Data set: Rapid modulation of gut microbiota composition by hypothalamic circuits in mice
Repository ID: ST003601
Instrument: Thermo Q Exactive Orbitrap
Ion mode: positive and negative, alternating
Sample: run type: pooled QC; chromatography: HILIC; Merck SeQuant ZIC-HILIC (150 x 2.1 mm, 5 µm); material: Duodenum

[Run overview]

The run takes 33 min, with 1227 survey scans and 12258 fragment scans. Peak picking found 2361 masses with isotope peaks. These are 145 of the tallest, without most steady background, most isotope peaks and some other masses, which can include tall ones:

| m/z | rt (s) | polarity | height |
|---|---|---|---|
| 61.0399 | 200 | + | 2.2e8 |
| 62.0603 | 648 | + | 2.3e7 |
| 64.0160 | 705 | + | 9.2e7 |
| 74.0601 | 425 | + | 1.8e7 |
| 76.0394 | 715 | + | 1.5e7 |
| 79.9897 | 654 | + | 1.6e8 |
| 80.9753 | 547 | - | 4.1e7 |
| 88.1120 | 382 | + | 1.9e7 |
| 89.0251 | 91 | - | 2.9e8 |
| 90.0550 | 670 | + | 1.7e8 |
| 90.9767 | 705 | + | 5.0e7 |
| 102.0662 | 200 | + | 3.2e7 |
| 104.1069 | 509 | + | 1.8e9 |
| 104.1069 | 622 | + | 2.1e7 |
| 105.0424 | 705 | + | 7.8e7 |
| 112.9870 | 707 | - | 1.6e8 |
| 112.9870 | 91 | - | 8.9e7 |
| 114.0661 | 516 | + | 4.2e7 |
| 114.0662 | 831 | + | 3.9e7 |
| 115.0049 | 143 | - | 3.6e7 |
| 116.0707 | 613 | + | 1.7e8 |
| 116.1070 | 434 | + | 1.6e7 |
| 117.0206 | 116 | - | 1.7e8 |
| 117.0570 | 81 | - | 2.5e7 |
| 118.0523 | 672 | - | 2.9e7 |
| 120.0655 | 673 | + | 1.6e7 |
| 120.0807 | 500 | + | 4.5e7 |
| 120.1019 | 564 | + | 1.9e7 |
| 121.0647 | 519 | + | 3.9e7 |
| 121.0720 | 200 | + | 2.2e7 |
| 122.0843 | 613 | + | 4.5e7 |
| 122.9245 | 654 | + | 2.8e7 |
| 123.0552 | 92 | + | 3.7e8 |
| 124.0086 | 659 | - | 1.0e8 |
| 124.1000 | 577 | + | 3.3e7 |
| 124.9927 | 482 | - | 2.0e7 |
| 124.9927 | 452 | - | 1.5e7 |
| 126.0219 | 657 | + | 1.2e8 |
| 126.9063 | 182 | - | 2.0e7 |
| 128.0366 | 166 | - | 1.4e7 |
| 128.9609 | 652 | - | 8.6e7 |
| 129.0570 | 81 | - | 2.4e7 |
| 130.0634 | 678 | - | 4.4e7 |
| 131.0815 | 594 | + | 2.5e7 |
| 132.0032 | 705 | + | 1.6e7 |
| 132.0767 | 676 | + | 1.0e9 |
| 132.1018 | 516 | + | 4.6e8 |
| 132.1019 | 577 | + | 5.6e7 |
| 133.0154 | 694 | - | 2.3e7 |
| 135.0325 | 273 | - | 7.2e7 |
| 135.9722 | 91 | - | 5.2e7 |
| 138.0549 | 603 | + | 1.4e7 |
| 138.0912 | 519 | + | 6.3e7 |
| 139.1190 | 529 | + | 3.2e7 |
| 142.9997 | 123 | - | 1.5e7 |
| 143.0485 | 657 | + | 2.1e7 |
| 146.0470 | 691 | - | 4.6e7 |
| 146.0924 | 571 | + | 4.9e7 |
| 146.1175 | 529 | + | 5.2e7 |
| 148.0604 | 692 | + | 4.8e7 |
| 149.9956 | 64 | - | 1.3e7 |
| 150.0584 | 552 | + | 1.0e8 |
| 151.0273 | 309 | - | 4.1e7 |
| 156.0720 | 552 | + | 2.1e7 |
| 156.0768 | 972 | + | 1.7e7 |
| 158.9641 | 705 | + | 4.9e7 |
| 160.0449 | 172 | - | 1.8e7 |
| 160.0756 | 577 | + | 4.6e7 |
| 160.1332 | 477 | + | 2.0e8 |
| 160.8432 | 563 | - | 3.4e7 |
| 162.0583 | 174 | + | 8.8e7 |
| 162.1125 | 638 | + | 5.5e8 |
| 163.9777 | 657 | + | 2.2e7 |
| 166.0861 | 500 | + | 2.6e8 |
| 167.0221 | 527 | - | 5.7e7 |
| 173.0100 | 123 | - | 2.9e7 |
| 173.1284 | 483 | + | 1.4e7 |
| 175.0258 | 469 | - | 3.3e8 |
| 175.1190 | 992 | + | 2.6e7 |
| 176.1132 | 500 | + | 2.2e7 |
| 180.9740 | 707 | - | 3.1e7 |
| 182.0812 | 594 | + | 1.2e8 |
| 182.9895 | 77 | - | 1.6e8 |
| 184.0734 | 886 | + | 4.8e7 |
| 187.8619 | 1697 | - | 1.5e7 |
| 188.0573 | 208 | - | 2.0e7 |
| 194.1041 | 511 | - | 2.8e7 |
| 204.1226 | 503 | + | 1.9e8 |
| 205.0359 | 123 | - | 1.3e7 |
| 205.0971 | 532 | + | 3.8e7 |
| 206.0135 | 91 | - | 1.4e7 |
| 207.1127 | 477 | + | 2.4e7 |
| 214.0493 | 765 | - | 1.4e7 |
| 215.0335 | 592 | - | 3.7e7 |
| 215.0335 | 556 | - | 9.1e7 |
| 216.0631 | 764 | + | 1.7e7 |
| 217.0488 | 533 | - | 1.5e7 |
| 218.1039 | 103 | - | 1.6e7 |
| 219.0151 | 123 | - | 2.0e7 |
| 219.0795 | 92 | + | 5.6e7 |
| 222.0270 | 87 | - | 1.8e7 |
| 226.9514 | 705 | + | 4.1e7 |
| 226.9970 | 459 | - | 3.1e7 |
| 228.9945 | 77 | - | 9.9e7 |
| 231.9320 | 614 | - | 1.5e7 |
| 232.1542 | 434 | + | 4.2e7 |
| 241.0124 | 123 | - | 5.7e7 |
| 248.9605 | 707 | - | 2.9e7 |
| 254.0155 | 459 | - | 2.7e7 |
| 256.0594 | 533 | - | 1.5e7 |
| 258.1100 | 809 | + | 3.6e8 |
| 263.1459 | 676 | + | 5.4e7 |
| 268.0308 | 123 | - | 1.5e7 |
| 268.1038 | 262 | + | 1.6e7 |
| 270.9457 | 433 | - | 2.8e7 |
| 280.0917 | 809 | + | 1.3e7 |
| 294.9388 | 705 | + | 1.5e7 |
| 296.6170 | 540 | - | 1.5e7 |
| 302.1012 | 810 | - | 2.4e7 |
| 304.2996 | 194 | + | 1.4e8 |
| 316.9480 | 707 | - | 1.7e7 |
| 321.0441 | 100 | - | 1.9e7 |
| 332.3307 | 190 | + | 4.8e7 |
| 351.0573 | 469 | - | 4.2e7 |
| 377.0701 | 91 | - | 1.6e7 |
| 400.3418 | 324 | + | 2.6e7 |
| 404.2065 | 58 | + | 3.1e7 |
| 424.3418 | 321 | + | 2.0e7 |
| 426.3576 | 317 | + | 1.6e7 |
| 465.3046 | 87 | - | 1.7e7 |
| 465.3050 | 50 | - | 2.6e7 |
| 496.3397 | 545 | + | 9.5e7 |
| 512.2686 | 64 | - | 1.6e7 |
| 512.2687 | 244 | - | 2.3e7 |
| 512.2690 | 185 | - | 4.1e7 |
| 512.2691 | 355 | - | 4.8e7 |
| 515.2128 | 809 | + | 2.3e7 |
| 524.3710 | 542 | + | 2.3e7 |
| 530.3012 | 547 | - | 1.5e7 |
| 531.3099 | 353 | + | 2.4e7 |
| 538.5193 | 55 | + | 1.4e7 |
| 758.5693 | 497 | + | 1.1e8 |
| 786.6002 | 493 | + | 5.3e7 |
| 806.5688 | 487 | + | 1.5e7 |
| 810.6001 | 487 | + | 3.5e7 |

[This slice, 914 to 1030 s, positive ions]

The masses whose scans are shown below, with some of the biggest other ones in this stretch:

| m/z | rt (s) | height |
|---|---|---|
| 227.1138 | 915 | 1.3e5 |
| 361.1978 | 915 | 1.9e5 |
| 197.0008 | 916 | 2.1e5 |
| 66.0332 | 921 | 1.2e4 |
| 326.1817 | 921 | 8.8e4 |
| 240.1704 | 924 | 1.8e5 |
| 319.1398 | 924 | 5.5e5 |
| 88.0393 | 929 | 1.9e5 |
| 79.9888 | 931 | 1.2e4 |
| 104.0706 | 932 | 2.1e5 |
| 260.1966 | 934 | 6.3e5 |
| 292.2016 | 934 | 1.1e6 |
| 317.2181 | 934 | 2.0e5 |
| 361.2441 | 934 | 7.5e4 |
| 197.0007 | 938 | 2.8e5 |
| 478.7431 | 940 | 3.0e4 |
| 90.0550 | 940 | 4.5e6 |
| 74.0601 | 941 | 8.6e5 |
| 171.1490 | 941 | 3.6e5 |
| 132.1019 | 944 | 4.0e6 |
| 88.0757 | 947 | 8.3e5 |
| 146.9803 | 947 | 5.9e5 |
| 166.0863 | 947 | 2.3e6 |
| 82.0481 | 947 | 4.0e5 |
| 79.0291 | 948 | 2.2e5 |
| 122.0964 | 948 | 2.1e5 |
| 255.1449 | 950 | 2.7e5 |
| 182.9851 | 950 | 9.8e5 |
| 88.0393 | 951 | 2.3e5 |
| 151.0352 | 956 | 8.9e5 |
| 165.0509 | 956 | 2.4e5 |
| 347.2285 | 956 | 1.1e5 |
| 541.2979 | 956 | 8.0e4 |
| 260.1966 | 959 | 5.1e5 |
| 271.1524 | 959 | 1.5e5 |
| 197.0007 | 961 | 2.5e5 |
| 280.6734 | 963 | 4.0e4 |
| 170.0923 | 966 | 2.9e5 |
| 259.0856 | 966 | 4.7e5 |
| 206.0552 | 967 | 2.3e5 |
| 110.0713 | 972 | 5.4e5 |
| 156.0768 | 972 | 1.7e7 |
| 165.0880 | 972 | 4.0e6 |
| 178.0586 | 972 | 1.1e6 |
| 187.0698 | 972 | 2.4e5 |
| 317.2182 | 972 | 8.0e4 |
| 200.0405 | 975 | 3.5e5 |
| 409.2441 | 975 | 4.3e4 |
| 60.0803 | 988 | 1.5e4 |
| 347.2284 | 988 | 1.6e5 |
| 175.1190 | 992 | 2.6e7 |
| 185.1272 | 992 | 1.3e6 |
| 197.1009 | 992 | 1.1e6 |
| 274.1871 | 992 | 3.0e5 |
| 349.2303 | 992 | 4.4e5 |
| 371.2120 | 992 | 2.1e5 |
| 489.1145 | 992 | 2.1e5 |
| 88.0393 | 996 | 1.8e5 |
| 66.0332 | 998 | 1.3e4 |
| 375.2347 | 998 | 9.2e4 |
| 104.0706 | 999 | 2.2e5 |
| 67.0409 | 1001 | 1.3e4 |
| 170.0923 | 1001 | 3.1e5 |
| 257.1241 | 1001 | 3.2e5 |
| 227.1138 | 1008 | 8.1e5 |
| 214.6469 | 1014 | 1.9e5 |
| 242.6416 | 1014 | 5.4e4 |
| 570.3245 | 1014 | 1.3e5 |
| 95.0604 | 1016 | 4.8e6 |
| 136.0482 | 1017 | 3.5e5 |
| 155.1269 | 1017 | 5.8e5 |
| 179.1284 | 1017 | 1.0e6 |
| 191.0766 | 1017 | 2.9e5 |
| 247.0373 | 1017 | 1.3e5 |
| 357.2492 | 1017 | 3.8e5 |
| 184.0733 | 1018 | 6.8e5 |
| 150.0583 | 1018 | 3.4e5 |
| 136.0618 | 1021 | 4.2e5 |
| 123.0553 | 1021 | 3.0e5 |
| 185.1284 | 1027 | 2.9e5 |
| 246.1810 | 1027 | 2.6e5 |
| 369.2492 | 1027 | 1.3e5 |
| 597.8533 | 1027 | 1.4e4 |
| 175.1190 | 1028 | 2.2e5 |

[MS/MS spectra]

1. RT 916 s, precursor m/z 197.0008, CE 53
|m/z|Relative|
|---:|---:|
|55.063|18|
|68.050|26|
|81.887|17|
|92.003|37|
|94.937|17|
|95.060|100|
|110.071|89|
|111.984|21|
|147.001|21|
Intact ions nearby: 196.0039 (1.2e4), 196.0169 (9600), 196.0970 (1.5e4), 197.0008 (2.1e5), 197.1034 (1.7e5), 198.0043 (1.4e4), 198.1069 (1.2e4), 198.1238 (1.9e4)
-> Reads as inorganic or metal-containing ion. A better scan would help confirm this.

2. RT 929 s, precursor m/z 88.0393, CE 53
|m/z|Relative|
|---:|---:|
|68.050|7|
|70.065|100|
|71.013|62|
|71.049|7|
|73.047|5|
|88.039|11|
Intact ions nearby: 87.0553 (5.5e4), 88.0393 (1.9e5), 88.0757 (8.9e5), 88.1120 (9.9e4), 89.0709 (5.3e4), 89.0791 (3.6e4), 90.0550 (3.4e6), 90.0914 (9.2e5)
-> The ion is C3H6NO2+. The spectrum may be mixed.

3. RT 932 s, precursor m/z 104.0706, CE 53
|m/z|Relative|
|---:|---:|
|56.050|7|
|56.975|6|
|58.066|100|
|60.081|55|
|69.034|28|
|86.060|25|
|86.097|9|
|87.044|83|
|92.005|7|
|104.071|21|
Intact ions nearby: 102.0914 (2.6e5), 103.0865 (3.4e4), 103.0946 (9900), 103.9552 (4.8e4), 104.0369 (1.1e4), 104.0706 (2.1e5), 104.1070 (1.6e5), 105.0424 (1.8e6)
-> Likely formula C4H9NO2 ([M+H]+, ion C4H10NO2+). The spectrum may be mixed.
Peak assignments:
56.050 C3H6N+ (loss of CH4O2)
58.066 C3H8N+ (loss of CH2O2)
60.081 C3H10N+ (loss of CO2)
69.034 C4H5O+ (loss of H2O + NH3)
86.060 C4H8NO+ (loss of H2O)
87.044 C4H7O2+ (loss of NH3)
104.071 precursor

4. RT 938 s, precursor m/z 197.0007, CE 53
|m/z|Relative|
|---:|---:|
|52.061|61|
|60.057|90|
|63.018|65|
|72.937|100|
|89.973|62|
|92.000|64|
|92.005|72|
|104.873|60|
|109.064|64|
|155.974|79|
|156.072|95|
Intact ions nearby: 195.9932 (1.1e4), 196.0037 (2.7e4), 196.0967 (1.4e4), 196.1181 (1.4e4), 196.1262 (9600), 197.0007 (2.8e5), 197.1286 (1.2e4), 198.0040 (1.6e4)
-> Reads as inorganic or metal-containing ion. A better scan would help confirm this.

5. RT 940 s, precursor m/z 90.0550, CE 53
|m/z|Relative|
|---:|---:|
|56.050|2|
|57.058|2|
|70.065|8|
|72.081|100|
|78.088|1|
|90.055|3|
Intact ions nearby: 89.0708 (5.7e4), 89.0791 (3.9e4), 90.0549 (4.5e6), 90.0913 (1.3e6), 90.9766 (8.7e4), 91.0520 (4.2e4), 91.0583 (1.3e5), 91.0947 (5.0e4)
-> Tentative composition C3H8NO2+. Much of the strong signal is not assigned to this ion.

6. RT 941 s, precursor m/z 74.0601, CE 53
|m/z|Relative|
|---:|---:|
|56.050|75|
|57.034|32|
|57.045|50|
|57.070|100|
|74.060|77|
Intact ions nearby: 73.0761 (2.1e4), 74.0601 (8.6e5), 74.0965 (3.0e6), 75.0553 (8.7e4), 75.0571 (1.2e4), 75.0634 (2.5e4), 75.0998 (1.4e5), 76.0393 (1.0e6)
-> The ion is C3H8NO+. A better scan would help confirm this. The spectrum may be mixed.

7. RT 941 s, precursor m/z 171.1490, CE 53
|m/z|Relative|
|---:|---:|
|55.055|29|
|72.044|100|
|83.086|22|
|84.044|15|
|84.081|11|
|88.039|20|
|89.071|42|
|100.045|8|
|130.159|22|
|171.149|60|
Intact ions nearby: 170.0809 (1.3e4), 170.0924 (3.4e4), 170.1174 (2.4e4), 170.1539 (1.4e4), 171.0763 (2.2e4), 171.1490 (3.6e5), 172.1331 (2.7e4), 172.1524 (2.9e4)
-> Tentatively 3-Cyclohexyl-1,1-dimethylurea, CN(C)C(=O)NC1CCCCC1 (C9H18N2O, [M+H]+).
Candidates for C9H18N2O [M+H]+, with the chance of each:
3-Cyclohexyl-1,1-dimethylurea, CN(C)C(=O)NC1CCCCC1: 0.60
N,N,4,4,6-pentamethyl-5,6-dihydro-1,3-oxazin-2-amine, CC1CC(C)(C)N=C(N(C)C)O1: 0.10
not listed: 0.30
Peak assignments:
55.055 C4H7+ (loss of C5H12N2O)
72.044 C3H6NO+ (loss of C6H13N)
83.086 C6H11+ (loss of C3H8N2O)
84.044 C4H6NO+ (loss of C5H13N)
84.081 C5H10N+ (loss of C4H9NO)
89.071 C3H9N2O+ (loss of C6H10)
171.149 precursor

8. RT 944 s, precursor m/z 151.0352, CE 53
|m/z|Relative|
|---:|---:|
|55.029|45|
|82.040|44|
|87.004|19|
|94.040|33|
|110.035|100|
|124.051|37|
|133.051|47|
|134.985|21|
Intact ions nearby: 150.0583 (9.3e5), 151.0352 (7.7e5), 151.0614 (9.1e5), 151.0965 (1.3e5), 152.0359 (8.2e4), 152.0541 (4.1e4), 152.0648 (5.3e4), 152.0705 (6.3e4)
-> By mass alone: 82.040 C3H4N3+. The spectrum may be mixed.

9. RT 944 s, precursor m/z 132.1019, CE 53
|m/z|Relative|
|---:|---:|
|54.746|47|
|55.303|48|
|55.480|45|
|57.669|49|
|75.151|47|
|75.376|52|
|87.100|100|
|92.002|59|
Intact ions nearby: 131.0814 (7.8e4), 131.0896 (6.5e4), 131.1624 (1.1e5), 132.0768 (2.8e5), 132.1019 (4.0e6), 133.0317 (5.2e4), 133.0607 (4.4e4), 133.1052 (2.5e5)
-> The ion is C6H14NO2+. A better scan would help confirm this. Much of the strong signal is not assigned to this ion.

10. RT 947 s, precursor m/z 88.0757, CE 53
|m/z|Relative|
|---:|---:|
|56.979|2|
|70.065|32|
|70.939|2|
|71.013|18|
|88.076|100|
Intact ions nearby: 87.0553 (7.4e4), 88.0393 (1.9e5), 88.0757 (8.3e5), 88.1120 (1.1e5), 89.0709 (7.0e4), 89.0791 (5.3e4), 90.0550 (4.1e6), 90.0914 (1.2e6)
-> Likely formula C4H9NO ([M+H]+, ion C4H10NO+).
Candidates for C4H9NO [M+H]+, with the chance of each:
2-(1-Aziridinyl)ethanol, OCCN1CC1: 0.26
3-aminobut-3-en-2-ol, C=C(N)C(C)O: 0.04
2-aminobut-3-en-2-ol, C=CC(C)(N)O: 0.03
not listed: 0.67
Peak assignments:
70.065 C4H8N+ (loss of H2O)
88.076 precursor

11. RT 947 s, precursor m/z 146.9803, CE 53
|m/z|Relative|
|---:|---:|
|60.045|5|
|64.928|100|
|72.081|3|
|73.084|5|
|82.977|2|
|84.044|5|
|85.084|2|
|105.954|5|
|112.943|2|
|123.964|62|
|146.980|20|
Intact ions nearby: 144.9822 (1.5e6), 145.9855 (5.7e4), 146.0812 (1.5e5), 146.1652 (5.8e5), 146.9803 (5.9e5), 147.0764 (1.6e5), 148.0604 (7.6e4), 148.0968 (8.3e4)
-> Reads as inorganic or metal-containing ion.

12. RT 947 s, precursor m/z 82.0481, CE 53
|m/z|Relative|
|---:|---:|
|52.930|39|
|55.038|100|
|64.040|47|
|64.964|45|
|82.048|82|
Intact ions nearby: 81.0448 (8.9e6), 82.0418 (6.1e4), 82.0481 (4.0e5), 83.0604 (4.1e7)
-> The ion is C4H5N2+. What was isolated is the M+1 isotope of that ion.

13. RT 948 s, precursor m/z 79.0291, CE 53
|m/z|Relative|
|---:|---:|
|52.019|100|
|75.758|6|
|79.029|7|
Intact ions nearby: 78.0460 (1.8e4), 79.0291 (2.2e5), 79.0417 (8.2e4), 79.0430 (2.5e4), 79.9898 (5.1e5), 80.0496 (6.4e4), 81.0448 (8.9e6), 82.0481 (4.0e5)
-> Likely formula C4H2N2 ([M+H]+, ion C4H3N2+). A better scan would help confirm this.
Peak assignments:
52.019 C3H2N+ (loss of HCN)
79.029 precursor

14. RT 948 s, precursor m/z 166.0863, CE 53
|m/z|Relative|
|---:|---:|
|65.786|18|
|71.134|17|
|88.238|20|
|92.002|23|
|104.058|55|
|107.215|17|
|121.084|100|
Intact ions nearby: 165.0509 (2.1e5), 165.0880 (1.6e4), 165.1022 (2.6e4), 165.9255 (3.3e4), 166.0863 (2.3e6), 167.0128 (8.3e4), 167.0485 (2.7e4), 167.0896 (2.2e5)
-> Tentative composition C9H12NO2+. Much of the strong signal is not assigned to this ion.

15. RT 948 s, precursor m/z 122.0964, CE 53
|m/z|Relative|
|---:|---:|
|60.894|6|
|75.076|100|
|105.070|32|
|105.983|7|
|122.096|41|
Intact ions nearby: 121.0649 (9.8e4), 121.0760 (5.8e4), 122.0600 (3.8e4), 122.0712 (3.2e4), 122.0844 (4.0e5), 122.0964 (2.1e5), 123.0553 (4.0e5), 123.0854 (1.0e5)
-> The ion is C8H12N+. Much of the strong signal is not assigned to this ion. The spectrum may be mixed.

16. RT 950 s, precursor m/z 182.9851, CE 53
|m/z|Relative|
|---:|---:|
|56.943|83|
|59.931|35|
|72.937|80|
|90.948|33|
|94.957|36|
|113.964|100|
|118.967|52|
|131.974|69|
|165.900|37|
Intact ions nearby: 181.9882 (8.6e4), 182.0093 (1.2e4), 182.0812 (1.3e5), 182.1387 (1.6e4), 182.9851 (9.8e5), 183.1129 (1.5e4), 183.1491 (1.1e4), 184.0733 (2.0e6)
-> Reads as inorganic or metal-containing ion.

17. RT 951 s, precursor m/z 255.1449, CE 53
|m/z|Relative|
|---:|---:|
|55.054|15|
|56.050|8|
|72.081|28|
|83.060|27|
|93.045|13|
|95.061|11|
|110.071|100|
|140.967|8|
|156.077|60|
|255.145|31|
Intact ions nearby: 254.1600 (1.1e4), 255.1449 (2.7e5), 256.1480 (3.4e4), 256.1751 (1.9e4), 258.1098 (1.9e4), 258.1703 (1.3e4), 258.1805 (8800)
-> Likely valylhistidine, CC(C)C(N)C(=O)NC(Cc1cnc[nH]1)C(=O)O or a close isomer (C11H18N4O3, [M+H]+).
Peak assignments:
55.054 C4H7+
56.050 C3H6N+ (loss of C8H13N3O3)
72.081 C4H10N+ (loss of C7H9N3O3)
83.060 C4H7N2+ (loss of C7H12N2O3)
93.045 C5H5N2+ (loss of C6H14N2O3)
95.061 C5H7N2+ (loss of C6H12N2O3)
110.071 C5H8N3+ (loss of C6H11NO3)
156.077 C6H10N3O2+ (loss of C5H9NO)
255.145 precursor

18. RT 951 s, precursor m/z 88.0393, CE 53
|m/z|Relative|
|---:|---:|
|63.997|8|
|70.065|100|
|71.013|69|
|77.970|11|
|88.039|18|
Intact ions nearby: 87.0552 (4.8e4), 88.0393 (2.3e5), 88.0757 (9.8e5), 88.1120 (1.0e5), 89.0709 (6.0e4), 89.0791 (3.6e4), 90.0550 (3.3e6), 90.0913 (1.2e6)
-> The ion is C3H6NO2+. The spectrum may be mixed.

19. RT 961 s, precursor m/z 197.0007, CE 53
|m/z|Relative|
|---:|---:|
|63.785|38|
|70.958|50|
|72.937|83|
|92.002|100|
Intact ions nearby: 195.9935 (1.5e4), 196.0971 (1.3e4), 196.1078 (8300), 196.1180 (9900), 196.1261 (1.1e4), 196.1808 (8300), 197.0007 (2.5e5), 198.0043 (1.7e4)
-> Reads as inorganic or metal-containing ion. A better scan would help confirm this.

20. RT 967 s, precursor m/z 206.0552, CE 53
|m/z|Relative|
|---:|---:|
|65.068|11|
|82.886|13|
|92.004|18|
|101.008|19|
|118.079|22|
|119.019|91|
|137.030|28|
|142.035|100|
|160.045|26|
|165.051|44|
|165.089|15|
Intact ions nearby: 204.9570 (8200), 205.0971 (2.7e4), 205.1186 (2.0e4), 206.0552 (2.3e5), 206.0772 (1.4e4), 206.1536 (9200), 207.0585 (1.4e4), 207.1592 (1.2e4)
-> The ion is C5H14NNaO4P+. Another ion of the same compound would help confirm this.

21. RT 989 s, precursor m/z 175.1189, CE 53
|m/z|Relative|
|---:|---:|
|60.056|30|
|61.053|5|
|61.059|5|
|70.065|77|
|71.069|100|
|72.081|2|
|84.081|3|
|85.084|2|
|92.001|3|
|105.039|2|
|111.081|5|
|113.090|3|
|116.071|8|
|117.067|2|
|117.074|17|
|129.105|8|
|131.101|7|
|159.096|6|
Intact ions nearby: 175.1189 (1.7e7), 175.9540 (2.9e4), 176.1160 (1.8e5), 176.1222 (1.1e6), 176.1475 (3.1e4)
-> The ion is C6H15N4O2+. Much of the strong signal is not assigned to this ion.

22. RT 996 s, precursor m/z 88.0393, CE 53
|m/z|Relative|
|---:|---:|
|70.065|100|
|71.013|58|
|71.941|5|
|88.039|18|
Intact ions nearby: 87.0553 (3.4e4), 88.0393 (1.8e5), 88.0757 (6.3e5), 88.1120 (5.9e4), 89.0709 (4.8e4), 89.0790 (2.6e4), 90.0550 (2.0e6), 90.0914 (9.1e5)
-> The ion is C3H6NO2+. The spectrum may be mixed.

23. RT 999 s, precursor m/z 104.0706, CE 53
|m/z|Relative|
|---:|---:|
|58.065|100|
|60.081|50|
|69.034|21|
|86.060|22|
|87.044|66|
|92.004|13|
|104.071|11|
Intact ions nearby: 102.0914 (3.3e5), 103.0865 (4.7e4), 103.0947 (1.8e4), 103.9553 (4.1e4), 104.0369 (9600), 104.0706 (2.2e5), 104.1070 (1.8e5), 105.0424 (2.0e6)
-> Likely formula C4H9NO2 ([M+H]+, ion C4H10NO2+). The spectrum may be mixed.
Peak assignments:
58.065 C3H8N+ (loss of CH2O2)
60.081 C3H10N+ (loss of CO2)
69.034 C4H5O+ (loss of H2O + NH3)
86.060 C4H8NO+ (loss of H2O)
87.044 C4H7O2+ (loss of NH3)
104.071 precursor

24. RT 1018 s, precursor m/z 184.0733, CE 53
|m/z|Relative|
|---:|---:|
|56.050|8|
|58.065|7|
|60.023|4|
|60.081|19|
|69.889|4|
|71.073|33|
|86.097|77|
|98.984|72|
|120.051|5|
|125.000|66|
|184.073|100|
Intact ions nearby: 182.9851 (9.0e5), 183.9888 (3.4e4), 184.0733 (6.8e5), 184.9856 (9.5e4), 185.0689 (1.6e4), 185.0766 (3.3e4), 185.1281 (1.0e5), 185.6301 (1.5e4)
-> The ion is C5H15NO4P+.
Peak assignments:
56.050 C3H6N+
58.065 C3H8N+ (loss of C2H7O4P)
60.081 C3H10N+ (loss of C2H5O4P)
86.097 C5H12N+ (loss of H3PO4)
98.984 H4O4P+ (loss of C5H11N)
125.000 C2H6O4P+ (loss of C3H9N)
184.073 precursor

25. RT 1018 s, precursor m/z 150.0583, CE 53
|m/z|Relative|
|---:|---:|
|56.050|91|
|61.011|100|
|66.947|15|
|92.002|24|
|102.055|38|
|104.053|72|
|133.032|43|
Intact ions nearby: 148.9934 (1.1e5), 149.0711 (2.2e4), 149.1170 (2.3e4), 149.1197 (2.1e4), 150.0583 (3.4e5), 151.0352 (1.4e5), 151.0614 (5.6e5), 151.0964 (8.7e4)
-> Methionine, C5H11NO2S, [M+H]+, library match (level 2). SMILES CSCCC(N)C(=O)O.
Peak assignments:
56.050 C3H6N+ (loss of C2H6O2S)
61.011 C2H5S+ (loss of C3H7NO2)
102.055 C4H8NO2+ (loss of CH4S)
104.053 C4H10NS+ (loss of CH2O2)
133.032 C5H9O2S+ (loss of NH3)

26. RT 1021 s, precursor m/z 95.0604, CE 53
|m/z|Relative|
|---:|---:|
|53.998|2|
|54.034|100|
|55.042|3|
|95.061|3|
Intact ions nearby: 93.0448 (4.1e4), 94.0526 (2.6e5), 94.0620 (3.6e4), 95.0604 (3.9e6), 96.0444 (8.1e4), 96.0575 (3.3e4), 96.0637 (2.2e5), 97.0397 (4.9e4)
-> The ion is C5H7N2+. Possibly formed in the source.
Peak assignments:
54.034 C3H4N+ (loss of C2H3N)
95.061 precursor

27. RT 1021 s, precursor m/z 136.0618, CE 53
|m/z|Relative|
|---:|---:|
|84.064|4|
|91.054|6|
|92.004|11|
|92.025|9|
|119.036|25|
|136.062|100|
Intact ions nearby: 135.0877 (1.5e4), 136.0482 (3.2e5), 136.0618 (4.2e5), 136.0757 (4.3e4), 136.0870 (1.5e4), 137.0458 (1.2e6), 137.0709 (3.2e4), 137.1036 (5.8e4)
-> The ion is C5H6N5+.
Peak assignments:
92.025 C4H2N3+ (loss of CH4N2)
119.036 C5H3N4+ (loss of NH3)
136.062 precursor

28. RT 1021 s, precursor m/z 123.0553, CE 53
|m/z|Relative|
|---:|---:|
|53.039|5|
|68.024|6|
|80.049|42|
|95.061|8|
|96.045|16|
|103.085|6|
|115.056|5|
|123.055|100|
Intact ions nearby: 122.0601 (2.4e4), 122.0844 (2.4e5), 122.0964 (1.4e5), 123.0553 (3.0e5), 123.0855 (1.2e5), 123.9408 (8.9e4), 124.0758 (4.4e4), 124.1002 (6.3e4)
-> The ion is C6H7N2O+.
Peak assignments:
53.039 C4H5+ (loss of C2H2N2O)
80.049 C5H6N+ (loss of HNCO)
95.061 C5H7N2+ (loss of CO)
96.045 C5H6NO+ (loss of HCN)
123.055 precursor

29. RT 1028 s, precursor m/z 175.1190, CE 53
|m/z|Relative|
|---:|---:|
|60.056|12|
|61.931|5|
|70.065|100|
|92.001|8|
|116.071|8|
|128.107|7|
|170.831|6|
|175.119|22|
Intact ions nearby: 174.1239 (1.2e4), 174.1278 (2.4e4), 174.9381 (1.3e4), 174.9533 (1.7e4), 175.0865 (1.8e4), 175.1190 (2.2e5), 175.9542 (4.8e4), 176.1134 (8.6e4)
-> [M+H]+ of C6H14N4O2, probably Arginine, NC(N)=NCCCC(N)C(=O)O.
Candidates for C6H14N4O2 [M+H]+, with the chance of each:
Arginine, NC(N)=NCCCC(N)C(=O)O: 0.88
not listed: 0.12
Peak assignments:
70.065 C4H8N+ (loss of C2H7N3O2)
116.071 C5H10NO2+ (loss of CH5N3)
175.119 precursor

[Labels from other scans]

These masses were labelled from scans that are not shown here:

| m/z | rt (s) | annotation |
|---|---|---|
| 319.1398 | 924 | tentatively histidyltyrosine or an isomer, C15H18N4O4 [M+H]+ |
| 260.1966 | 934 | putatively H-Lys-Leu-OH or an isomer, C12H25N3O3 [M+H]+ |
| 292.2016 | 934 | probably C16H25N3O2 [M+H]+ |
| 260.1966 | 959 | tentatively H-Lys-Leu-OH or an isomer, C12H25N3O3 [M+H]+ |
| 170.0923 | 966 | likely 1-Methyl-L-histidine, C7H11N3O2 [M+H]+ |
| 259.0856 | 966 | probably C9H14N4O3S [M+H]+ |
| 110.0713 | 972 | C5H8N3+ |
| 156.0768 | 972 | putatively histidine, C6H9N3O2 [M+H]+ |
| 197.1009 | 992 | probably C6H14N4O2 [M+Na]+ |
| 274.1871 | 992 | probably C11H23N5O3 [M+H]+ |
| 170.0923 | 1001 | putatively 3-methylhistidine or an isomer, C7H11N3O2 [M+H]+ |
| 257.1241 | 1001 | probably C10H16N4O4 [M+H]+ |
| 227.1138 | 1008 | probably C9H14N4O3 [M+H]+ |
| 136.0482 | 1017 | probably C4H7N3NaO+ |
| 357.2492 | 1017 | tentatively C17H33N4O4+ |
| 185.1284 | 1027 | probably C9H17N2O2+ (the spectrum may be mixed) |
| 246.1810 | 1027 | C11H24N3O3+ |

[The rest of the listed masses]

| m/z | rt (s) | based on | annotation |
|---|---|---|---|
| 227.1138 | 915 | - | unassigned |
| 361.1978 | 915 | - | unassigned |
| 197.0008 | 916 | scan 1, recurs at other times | probably an inorganic or metal-containing ion (perhaps background, or a peak's tail) |
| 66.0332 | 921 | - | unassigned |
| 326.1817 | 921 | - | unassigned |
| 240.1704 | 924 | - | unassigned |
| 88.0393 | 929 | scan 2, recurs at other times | probably C3H6NO2+ (the spectrum may be mixed) (perhaps background, or a peak's tail) |
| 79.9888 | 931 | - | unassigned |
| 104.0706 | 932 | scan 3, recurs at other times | probably C4H9NO2 [M+H]+ (the spectrum may be mixed) (perhaps background, or a peak's tail) |
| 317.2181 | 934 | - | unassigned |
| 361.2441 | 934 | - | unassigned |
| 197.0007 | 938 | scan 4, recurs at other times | probably an inorganic or metal-containing ion (perhaps background, or a peak's tail) |
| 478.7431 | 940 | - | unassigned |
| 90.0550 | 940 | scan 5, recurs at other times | tentatively C3H8NO2+ (the spectrum may be mixed) (perhaps background, or a peak's tail) |
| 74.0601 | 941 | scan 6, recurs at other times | probably C3H8NO+ (the spectrum may be mixed) (perhaps background, or a peak's tail) |
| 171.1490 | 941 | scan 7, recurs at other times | tentatively 3-Cyclohexyl-1,1-dimethylurea, C9H18N2O [M+H]+ (perhaps background, or a peak's tail) |
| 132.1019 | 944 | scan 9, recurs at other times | probably C6H14NO2+ (the spectrum may be mixed) (perhaps background, or a peak's tail) |
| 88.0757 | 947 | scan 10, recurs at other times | probably C4H9NO [M+H]+ (perhaps background, or a peak's tail) |
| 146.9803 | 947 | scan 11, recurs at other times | probably an inorganic or metal-containing ion (perhaps background, or a peak's tail) |
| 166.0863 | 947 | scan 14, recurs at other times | tentatively C9H12NO2+ (the spectrum may be mixed) (perhaps background, or a peak's tail) |
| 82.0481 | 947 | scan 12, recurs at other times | perhaps an isotope peak of C4H5N2+ (perhaps background, or a peak's tail) |
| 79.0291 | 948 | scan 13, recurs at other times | probably C4H2N2 [M+H]+ (perhaps background, or a peak's tail) |
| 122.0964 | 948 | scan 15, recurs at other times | probably C8H12N+ (the spectrum may be mixed) (perhaps background, or a peak's tail) |
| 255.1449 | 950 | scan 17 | likely valylhistidine or an isomer, C11H18N4O3 [M+H]+ |
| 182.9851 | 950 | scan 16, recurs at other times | probably an inorganic or metal-containing ion (perhaps background, or a peak's tail) |
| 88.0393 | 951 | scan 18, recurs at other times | probably C3H6NO2+ (the spectrum may be mixed) (perhaps background, or a peak's tail) |
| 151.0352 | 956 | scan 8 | unassigned |
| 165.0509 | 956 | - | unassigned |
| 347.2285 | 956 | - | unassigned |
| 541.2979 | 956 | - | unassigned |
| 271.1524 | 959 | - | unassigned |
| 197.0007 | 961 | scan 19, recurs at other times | probably an inorganic or metal-containing ion (perhaps background, or a peak's tail) |
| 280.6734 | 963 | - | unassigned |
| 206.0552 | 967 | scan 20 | probably C5H14NNaO4P+ |
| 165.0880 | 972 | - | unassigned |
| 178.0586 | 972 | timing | probably [M+Na]+ of the molecule that gives 156.0768 (putatively histidine) |
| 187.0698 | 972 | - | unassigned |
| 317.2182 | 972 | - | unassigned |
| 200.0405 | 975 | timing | probably [M+2Na-H]+ of the molecule that gives 156.0768 (putatively histidine) |
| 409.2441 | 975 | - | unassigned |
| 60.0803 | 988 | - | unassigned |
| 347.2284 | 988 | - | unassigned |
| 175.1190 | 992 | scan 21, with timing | probably [M+H]+ of the molecule that gives 197.1009 (C6H14N4O2) |
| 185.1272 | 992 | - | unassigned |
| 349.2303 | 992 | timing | probably [2M+H]+ of the molecule that gives 197.1009 (C6H14N4O2) |
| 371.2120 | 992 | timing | probably [2M+Na]+ of the molecule that gives 197.1009 (C6H14N4O2) |
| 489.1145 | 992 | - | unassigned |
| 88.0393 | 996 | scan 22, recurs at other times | probably C3H6NO2+ (the spectrum may be mixed) (perhaps background, or a peak's tail) |
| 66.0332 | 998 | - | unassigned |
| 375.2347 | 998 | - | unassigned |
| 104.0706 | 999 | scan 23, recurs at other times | probably C4H9NO2 [M+H]+ (the spectrum may be mixed) (perhaps background, or a peak's tail) |
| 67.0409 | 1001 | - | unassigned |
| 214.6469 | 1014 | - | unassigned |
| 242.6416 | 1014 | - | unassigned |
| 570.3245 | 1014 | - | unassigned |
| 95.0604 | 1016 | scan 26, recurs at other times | C5H7N2+ (perhaps background, or a peak's tail) |
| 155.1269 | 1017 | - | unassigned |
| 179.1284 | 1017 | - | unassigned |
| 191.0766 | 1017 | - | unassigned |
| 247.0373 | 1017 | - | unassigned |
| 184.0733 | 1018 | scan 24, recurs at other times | C5H15NO4P+ (perhaps background, or a peak's tail) |
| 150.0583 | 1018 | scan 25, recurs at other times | putatively Methionine, C5H11NO2S [M+H]+ (perhaps background, or a peak's tail) |
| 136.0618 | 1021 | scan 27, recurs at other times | C5H6N5+ (perhaps background, or a peak's tail) |
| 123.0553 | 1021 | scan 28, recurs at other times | C6H7N2O+ (perhaps background, or a peak's tail) |
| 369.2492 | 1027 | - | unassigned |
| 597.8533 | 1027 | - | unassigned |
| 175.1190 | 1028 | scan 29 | likely Arginine, C6H14N4O2 [M+H]+ |

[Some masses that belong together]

- At 972 s, 3 masses probably come from one molecule, putatively histidine (C6H9N3O2): 156.0768 [M+H]+, 178.0586 [M+Na]+ and 200.0405 [M+2Na-H]+.
- At 992 s, 4 masses probably come from one molecule, C6H14N4O2: 197.1009 [M+Na]+, 175.1190 [M+H]+, 349.2303 [2M+H]+ and 371.2120 [2M+Na]+.